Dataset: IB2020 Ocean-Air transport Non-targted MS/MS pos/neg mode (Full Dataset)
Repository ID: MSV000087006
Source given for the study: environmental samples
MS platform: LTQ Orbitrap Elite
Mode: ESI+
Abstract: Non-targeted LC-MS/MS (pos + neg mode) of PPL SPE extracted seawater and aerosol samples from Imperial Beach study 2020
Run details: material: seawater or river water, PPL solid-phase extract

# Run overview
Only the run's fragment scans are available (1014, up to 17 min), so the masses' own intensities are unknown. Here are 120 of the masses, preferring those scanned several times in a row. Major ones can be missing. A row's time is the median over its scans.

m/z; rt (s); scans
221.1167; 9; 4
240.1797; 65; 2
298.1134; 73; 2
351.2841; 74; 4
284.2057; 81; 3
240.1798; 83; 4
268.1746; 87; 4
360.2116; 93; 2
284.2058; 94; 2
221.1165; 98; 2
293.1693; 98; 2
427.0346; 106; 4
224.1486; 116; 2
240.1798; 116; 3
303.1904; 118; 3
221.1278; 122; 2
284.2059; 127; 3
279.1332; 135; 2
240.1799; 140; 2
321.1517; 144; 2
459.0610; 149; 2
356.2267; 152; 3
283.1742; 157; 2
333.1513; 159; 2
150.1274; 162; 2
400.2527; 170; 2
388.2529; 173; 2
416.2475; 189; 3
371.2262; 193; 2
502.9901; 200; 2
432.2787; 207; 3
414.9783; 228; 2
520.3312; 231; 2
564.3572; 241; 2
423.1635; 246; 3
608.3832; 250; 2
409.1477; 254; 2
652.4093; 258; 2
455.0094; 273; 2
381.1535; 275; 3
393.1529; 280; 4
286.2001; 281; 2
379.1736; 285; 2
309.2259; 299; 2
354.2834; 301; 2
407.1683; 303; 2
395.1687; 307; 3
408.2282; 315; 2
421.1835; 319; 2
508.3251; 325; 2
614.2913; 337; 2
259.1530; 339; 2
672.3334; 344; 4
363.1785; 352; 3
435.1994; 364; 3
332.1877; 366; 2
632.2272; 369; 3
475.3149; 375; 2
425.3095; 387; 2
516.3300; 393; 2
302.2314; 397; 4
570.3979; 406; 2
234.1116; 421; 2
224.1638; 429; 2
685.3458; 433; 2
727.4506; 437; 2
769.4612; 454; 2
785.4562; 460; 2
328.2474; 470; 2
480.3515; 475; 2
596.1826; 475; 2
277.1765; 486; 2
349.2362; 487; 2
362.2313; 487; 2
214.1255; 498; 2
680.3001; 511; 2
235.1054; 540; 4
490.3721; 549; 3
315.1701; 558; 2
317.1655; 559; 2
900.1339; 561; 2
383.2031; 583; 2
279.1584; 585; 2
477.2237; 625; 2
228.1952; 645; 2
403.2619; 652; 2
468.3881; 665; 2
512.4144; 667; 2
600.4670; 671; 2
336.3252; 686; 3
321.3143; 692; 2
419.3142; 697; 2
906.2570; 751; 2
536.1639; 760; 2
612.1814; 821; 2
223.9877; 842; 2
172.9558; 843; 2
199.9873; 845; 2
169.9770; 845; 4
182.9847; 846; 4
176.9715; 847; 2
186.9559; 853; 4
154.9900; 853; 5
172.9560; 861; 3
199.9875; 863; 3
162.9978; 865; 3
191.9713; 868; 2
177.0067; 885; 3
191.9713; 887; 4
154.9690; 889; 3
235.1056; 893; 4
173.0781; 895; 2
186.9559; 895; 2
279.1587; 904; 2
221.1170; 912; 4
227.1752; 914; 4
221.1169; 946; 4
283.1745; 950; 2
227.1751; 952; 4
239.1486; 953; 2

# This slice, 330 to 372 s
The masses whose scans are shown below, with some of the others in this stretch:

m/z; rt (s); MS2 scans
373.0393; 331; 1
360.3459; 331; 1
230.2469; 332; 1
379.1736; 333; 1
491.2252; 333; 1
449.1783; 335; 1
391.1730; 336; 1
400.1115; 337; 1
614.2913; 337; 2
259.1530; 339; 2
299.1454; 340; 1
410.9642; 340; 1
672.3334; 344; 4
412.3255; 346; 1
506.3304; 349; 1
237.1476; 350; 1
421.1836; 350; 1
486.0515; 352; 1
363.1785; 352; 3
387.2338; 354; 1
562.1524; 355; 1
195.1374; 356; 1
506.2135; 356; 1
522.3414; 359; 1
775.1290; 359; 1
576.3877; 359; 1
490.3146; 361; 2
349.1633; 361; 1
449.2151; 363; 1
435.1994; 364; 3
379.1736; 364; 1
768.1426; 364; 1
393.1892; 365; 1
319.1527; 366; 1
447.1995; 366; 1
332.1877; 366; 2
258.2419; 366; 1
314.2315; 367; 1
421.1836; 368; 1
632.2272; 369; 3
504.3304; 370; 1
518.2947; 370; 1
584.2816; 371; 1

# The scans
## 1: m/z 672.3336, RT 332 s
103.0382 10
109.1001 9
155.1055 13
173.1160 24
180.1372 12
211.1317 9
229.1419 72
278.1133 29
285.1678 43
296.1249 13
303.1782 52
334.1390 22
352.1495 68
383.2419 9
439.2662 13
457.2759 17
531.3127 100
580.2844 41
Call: Ion C29H55NO14P+, likely [M+H]+ of C29H54NO14P; structure open. Confidence 0.71.
Assigned peaks:
  103.0382 = C4H7O3+
  109.1001 = C8H13+
  155.1055 = C9H15O2+
  173.1160 = C9H17O3+
  180.1372 = C11H18NO+
  211.1317 = C12H19O3+
  229.1419 = C12H21O4+
  278.1133 = C11H21NO5P+
  285.1678 = C15H25O5+
  303.1782 = C15H27O6+
  334.1390 = C14H25NO6P+
  352.1495 = C14H27NO7P+
  439.2662 = C24H39O7+
  457.2759 = C24H41O8+
  531.3127 = C27H47O10+
  580.2844 = C26H47NO11P+ loss of C3H8O3

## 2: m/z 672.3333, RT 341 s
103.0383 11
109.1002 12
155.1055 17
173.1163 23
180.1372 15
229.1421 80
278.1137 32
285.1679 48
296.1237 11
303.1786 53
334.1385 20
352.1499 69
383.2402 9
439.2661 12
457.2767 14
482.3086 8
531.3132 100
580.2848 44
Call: Ion C29H55NO14P+, likely [M+H]+ of C29H54NO14P; structure open. Confidence 0.71.
Assigned peaks:
  103.0383 = C4H7O3+
  109.1002 = C8H13+
  155.1055 = C9H15O2+
  173.1163 = C9H17O3+
  180.1372 = C11H18NO+
  229.1421 = C12H21O4+
  278.1137 = C11H21NO5P+
  285.1679 = C15H25O5+
  296.1237 = C11H23NO6P+
  303.1786 = C15H27O6+
  334.1385 = C14H25NO6P+
  352.1499 = C14H27NO7P+
  383.2402 = C21H35O6+
  439.2661 = C24H39O7+
  457.2767 = C24H41O8+
  482.3086 = C26H44NO7+
  531.3132 = C27H47O10+
  580.2848 = C26H47NO11P+ loss of C3H8O3

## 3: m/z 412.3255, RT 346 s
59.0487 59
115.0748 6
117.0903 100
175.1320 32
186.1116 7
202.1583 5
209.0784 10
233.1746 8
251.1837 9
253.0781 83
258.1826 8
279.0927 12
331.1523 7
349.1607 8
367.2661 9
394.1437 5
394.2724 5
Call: Ion formula probably C20H46NO7+. Confidence 0.51.
Assigned peaks:
  59.0487 = C3H7O+
  115.0748 = C6H11O2+
  117.0903 = C6H13O2+
  175.1320 = C9H19O3+
  186.1116 = C9H16NO3+
  202.1583 = C14H20N+
  251.1837 = C12H27O5+
  367.2661 = C18H39O7+ loss of C2H7N

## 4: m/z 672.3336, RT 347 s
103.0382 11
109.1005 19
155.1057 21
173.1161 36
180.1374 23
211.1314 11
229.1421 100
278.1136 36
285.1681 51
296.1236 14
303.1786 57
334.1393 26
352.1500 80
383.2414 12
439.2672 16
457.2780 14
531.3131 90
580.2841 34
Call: Ion C29H55NO14P+, likely [M+H]+ of C29H54NO14P; structure open. Confidence 0.71.
Assigned peaks:
  103.0382 = C4H7O3+
  109.1005 = C8H13+
  155.1057 = C9H15O2+
  173.1161 = C9H17O3+
  180.1374 = C11H18NO+
  211.1314 = C12H19O3+
  229.1421 = C12H21O4+
  278.1136 = C11H21NO5P+
  285.1681 = C15H25O5+
  296.1236 = C11H23NO6P+
  303.1786 = C15H27O6+
  334.1393 = C14H25NO6P+
  352.1500 = C14H27NO7P+
  383.2414 = C21H35O6+
  439.2672 = C24H39O7+
  457.2780 = C24H41O8+
  531.3131 = C27H47O10+
  580.2841 = C26H47NO11P+ loss of C3H8O3

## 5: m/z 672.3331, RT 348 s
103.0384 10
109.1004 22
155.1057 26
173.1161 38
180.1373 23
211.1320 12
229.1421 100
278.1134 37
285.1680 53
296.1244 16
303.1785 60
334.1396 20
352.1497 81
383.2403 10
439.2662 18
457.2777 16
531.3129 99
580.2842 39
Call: Ion C29H55NO14P+, likely [M+H]+ of C29H54NO14P; structure open. Confidence 0.71.
Assigned peaks:
  103.0384 = C4H7O3+
  109.1004 = C8H13+
  155.1057 = C9H15O2+
  173.1161 = C9H17O3+
  180.1373 = C11H18NO+
  211.1320 = C12H19O3+
  229.1421 = C12H21O4+
  278.1134 = C11H21NO5P+
  285.1680 = C15H25O5+
  296.1244 = C11H23NO6P+
  303.1785 = C15H27O6+
  334.1396 = C14H25NO6P+
  352.1497 = C14H27NO7P+
  383.2403 = C21H35O6+
  439.2662 = C24H39O7+
  457.2777 = C24H41O8+
  531.3129 = C27H47O10+
  580.2842 = C26H47NO11P+ loss of C3H8O3

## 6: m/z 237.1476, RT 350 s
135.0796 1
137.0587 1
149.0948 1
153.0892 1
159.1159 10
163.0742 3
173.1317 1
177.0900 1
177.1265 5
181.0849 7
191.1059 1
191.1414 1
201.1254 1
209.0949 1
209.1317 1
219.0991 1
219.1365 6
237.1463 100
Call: Composition C14H21O3+; not identified further. Confidence 1.00.
Assigned peaks:
  135.0796 = C9H11O+
  137.0587 = C8H9O2+
  149.0948 = C10H13O+ loss of C4H8O2
  153.0892 = C9H13O2+ loss of C5H8O
  159.1159 = C12H15+ loss of C2H6O3
  163.0742 = C10H11O2+ loss of C4H10O
  173.1317 = C13H17+ loss of CH2O2 + H2O
  177.0900 = C11H13O2+ loss of C3H8O
  177.1265 = C12H17O+ loss of C2H4O2
  181.0849 = C10H13O3+ loss of C4H8
  191.1059 = C12H15O2+ loss of C2H6O
  191.1414 = C13H19O+ loss of CH2O2
  201.1254 = C14H17O+ loss of 2 H2O
  219.1365 = C14H19O2+ loss of H2O
  237.1463 = C14H21O3+ (precursor)

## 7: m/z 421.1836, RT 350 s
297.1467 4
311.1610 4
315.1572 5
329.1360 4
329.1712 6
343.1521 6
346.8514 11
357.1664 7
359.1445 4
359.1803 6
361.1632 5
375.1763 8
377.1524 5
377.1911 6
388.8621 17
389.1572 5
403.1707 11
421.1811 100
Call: Ion formula probably C22H29O8+.

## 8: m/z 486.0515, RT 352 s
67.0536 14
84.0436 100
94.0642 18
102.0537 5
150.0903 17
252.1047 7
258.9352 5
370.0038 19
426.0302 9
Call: Fragments with one fitting formula: 150.0903 C9H12NO+, 94.0642 C6H8N+, 84.0436 C4H6NO+, 67.0536 C5H7+. Commonly read as 84.0436 (glutamate or glutamine fragment), though other structures fit.

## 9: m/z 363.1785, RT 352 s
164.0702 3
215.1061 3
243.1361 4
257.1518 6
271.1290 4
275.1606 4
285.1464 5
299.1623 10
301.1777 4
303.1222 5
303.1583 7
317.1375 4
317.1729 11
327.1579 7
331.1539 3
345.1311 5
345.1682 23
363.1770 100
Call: Ion C20H27O6+, likely [M+H]+ of C20H26O6; structure open. Confidence 0.94.
Assigned peaks:
  215.1061 = C14H15O2+
  243.1361 = C16H19O2+
  257.1518 = C17H21O2+
  285.1464 = C18H21O3+ loss of C2H6O3
  299.1623 = C19H23O3+ loss of CH2O2 + H2O
  301.1777 = C19H25O3+ loss of CH2O3
  317.1729 = C19H25O4+ loss of CH2O2
  327.1579 = C20H23O4+ loss of 2 H2O
  345.1682 = C20H25O5+ loss of H2O
  363.1770 = C20H27O6+ (precursor)

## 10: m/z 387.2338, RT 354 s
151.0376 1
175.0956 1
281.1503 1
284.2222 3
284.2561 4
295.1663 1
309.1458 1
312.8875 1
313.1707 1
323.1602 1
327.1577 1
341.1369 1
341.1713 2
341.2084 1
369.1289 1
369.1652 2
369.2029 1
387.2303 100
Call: Fragments with one fitting formula: 151.0376 C8H7O3+.

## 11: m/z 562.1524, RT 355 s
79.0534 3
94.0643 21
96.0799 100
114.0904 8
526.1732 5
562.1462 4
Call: Fragments with one fitting formula: 114.0904 C6H12NO+, 96.0799 C6H10N+, 94.0643 C6H8N+.

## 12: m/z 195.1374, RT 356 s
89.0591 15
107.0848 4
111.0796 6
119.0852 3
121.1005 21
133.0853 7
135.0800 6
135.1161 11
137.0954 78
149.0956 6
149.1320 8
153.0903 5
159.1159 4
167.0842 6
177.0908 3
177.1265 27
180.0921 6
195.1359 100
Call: Composition C12H19O2+; not identified further. Confidence 1.00.
Assigned peaks:
  107.0848 = C8H11+ loss of C4H8O2
  111.0796 = C7H11O+ loss of C5H8O
  121.1005 = C9H13+ loss of C3H6O2
  135.0800 = C9H11O+ loss of C3H8O
  135.1161 = C10H15+ loss of C2H4O2
  137.0954 = C9H13O+ loss of C3H6O
  149.0956 = C10H13O+ loss of C2H6O
  149.1320 = C11H17+ loss of CH2O2
  153.0903 = C9H13O2+ loss of C3H6
  159.1159 = C12H15+ loss of 2 H2O
  177.1265 = C12H17O+ loss of H2O
  195.1359 = C12H19O2+ (precursor)

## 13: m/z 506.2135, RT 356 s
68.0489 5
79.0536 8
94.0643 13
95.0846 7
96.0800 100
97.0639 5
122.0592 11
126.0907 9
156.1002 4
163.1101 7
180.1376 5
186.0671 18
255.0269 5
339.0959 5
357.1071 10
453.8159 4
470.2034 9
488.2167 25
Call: Fragments with one fitting formula: 126.0907 C7H12NO+, 122.0592 C7H8NO+, 96.0800 C6H10N+, 95.0846 C7H11+, 94.0643 C6H8N+, 79.0536 C6H7+, 68.0489 C4H6N+.

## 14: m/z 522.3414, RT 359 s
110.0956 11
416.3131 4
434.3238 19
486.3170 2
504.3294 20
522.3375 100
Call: Ion formula probably C29H48NO7+. Confidence 0.70.
Assigned peaks:
  110.0956 = C7H12N+
  416.3131 = C26H42NO3+
  434.3238 = C26H44NO4+ loss of C3H4O3
  486.3170 = C29H44NO5+ loss of 2 H2O
  504.3294 = C29H46NO6+ loss of H2O
  522.3375 = C29H48NO7+ (precursor)

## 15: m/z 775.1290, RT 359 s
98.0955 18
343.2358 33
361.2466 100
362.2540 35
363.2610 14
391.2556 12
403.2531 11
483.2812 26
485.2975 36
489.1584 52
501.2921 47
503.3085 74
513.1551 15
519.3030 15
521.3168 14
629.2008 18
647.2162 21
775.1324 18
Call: Fragments with one fitting formula: 98.0955 C6H12N+.

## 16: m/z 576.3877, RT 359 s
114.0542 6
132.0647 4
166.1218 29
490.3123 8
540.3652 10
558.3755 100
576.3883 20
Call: Ion formula probably C33H54NO7+. Confidence 0.76.
Assigned peaks:
  114.0542 = C5H8NO2+
  132.0647 = C5H10NO3+
  166.1218 = C10H16NO+
  490.3123 = C28H44NO6+ loss of C5H10O
  540.3652 = C33H50NO5+ loss of 2 H2O
  558.3755 = C33H52NO6+ loss of H2O
  576.3883 = C33H54NO7+ (precursor)

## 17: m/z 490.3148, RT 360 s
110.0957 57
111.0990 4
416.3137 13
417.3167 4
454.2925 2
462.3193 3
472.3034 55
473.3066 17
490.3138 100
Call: Ion formula probably C28H44NO6+. Confidence 0.62.
Assigned peaks:
  110.0957 = C7H12N+
  416.3137 = C26H42NO3+ loss of C2H2O3
  454.2925 = C28H40NO4+ loss of 2 H2O
  462.3193 = C27H44NO5+ loss of CO
  472.3034 = C28H42NO5+ loss of H2O
  490.3138 = C28H44NO6+ (precursor)

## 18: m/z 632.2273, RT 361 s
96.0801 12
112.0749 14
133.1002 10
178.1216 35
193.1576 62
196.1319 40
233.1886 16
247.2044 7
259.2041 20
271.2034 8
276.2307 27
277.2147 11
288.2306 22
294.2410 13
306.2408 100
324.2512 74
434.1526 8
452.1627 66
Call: Tentative formulas, best first: C26H38N3O15+, score 0.16. Neutral losses: C6H12O6 to 452.1627. Fragments with one fitting formula: 133.1002 C10H13+, 112.0749 C6H10NO+, 96.0801 C6H10N+.

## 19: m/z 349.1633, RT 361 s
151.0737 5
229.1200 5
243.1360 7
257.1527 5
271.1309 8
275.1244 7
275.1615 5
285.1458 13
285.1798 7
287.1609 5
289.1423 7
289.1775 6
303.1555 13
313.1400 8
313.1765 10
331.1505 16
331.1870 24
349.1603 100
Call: Ion C19H25O6+, likely [M+H]+ of C19H24O6; structure open. Confidence 0.85.
Assigned peaks:
  151.0737 = C9H11O2+
  229.1200 = C15H17O2+
  243.1360 = C16H19O2+
  257.1527 = C17H21O2+ loss of C2H4O4
  271.1309 = C17H19O3+ loss of C2H6O3
  275.1615 = C17H23O3+ loss of C2H2O3
  285.1458 = C18H21O3+ loss of CH2O2 + H2O
  289.1423 = C17H21O4+ loss of C2H4O2
  349.1603 = C19H25O6+ (precursor)

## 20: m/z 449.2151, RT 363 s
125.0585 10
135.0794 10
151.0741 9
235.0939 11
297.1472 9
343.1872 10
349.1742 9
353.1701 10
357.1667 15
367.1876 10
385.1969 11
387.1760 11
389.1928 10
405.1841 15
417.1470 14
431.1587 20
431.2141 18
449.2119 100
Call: Ion formula probably C24H33O8+. Confidence 0.66.
Assigned peaks:
  125.0585 = C7H9O2+
  135.0794 = C9H11O+
  151.0741 = C9H11O2+
  297.1472 = C19H21O3+
  343.1872 = C21H27O4+
  357.1667 = C21H25O5+ loss of C3H8O3
  367.1876 = C23H27O4+
  389.1928 = C22H29O6+ loss of C2H4O2
  449.2119 = C24H33O8+ (precursor)

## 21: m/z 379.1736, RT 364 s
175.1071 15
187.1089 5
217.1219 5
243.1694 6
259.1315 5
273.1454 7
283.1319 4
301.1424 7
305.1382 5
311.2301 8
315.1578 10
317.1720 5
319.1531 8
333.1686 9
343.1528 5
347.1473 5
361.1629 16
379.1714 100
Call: Ion C20H27O7+, likely [M+H]+ of C20H26O7; structure open. Confidence 0.87.
Assigned peaks:
  217.1219 = C14H17O2+
  259.1315 = C16H19O3+
  283.1319 = C18H19O3+
  301.1424 = C18H21O4+ loss of C2H6O3
  315.1578 = C19H23O4+ loss of CH2O2 + H2O
  317.1720 = C19H25O4+ loss of CH2O3
  333.1686 = C19H25O5+ loss of CH2O2
  343.1528 = C20H23O5+ loss of 2 H2O
  347.1473 = C19H23O6+ loss of CH4O
  361.1629 = C20H25O6+ loss of H2O
  379.1714 = C20H27O7+ (precursor)

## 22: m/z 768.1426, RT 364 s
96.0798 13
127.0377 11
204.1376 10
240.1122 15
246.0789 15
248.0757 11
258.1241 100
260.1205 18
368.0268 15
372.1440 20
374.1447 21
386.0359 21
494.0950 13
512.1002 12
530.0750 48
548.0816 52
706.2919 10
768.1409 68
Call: Fragments with one fitting formula: 127.0377 C6H7O3+, 96.0798 C6H10N+.

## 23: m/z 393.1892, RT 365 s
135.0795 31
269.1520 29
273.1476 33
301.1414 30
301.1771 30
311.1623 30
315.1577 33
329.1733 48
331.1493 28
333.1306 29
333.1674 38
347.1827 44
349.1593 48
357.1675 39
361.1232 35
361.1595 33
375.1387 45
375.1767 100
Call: Neutral losses: H2O to 375.1767, 2 H2O to 357.1675, CH2O2 to 347.1827, CH2O2 + H2O to 329.1733. Fragments with one fitting formula: 135.0795 C9H11O+.

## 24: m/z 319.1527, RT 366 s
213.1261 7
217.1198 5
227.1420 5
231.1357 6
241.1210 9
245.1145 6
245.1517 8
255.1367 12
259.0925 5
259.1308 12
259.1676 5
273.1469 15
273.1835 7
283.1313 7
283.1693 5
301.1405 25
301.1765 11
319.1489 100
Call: Neutral losses: H2O to 301.1405, CH2O2 to 273.1469, C2H4O2 to 259.1308, CH2O2 + H2O to 255.1367.

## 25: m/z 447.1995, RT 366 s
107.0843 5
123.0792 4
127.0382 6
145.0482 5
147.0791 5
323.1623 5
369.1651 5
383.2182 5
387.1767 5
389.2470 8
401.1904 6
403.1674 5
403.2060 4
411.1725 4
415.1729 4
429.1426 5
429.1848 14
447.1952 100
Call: Composition C24H31O8+; not identified further.

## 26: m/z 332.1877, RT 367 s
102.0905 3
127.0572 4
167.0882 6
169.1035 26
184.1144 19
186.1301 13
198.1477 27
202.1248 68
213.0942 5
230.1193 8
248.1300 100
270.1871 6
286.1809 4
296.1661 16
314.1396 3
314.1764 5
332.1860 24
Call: Ion C16H30NO4S+, likely [M+H]+ of C16H29NO4S; structure open. Confidence 0.92.
Assigned peaks:
  167.0882 = C10H15S+
  169.1035 = C10H17S+
  184.1144 = C10H18NS+
  186.1301 = C10H20NS+
  198.1477 = C11H20NO2+
  202.1248 = C10H20NOS+
  230.1193 = C11H20NO2S+
  248.1300 = C11H22NO3S+ loss of C5H8O
  270.1871 = C15H28NOS+ loss of CH2O3
  286.1809 = C15H28NO2S+ loss of CH2O2
  296.1661 = C16H26NO2S+ loss of 2 H2O
  314.1764 = C16H28NO3S+ loss of H2O
  332.1860 = C16H30NO4S+ (precursor)

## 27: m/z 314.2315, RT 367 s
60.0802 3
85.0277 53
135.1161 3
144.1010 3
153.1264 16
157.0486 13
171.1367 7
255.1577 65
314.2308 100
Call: Lipid: CAR 10:1 (C17H31NO4, [M+H]+).
Assigned peaks:
  85.0277 = C4H5O2+
  135.1161 = C10H15+
  144.1010 = C7H14NO2+
  153.1264 = C10H17O+
  157.0486 = C7H9O4+
  171.1367 = C10H19O2+
  255.1577 = C14H23O4+ loss of C3H9N
  314.2308 = C17H32NO4+ (precursor)

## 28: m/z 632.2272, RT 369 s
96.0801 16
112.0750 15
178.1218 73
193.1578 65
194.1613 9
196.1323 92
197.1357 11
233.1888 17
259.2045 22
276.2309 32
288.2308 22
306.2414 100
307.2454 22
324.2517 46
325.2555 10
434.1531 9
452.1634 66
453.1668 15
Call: Neutral losses: C6H12O6 to 452.1634. Fragments with one fitting formula: 112.0750 C6H10NO+, 96.0801 C6H10N+.

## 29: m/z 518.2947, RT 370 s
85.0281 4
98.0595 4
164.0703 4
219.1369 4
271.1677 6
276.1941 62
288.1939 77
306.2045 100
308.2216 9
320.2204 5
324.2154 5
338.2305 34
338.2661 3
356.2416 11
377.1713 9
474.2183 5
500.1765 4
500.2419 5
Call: Ion formula probably C25H44NO10+. Confidence 0.59.
Assigned peaks:
  85.0281 = C4H5O2+
  219.1369 = C14H19O2+
  271.1677 = C18H23O2+
  276.1941 = C17H26NO2+
  306.2045 = C18H28NO3+
  320.2204 = C19H30NO3+
  324.2154 = C18H30NO4+
  338.2305 = C19H32NO4+
  356.2416 = C19H34NO5+

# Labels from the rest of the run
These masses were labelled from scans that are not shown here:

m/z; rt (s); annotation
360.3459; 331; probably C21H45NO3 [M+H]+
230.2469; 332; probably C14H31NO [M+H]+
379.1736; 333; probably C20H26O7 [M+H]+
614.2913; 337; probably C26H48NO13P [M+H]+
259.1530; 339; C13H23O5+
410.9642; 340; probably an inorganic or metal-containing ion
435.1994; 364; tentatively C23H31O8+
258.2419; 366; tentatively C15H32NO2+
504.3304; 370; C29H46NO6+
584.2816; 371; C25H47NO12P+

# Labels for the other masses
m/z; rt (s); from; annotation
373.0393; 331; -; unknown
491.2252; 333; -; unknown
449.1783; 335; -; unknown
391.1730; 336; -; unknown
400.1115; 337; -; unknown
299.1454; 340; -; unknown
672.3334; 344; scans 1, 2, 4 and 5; probably C29H54NO14P [M+H]+
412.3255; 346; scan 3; tentatively C20H46NO7+
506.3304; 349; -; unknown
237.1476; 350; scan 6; C14H21O3+
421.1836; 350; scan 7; tentatively C22H29O8+
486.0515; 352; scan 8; unknown
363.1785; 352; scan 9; probably C20H26O6 [M+H]+
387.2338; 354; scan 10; unknown
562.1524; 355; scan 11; unknown
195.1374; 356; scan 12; C12H19O2+
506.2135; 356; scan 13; unknown
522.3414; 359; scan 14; tentatively C29H48NO7+
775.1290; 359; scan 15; unknown
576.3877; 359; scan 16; tentatively C33H54NO7+
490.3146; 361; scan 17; tentatively C28H44NO6+
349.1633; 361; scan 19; probably C19H24O6 [M+H]+
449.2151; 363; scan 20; tentatively C24H33O8+
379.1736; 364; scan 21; probably C20H26O7 [M+H]+
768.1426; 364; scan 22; unknown
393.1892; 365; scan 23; unknown
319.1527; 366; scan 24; unknown
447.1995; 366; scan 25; probably C24H31O8+
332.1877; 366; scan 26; probably C16H29NO4S [M+H]+
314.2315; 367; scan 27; CAR 10:1, C17H31NO4 [M+H]+
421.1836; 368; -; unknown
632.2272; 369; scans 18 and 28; unknown
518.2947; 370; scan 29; tentatively C25H44NO10+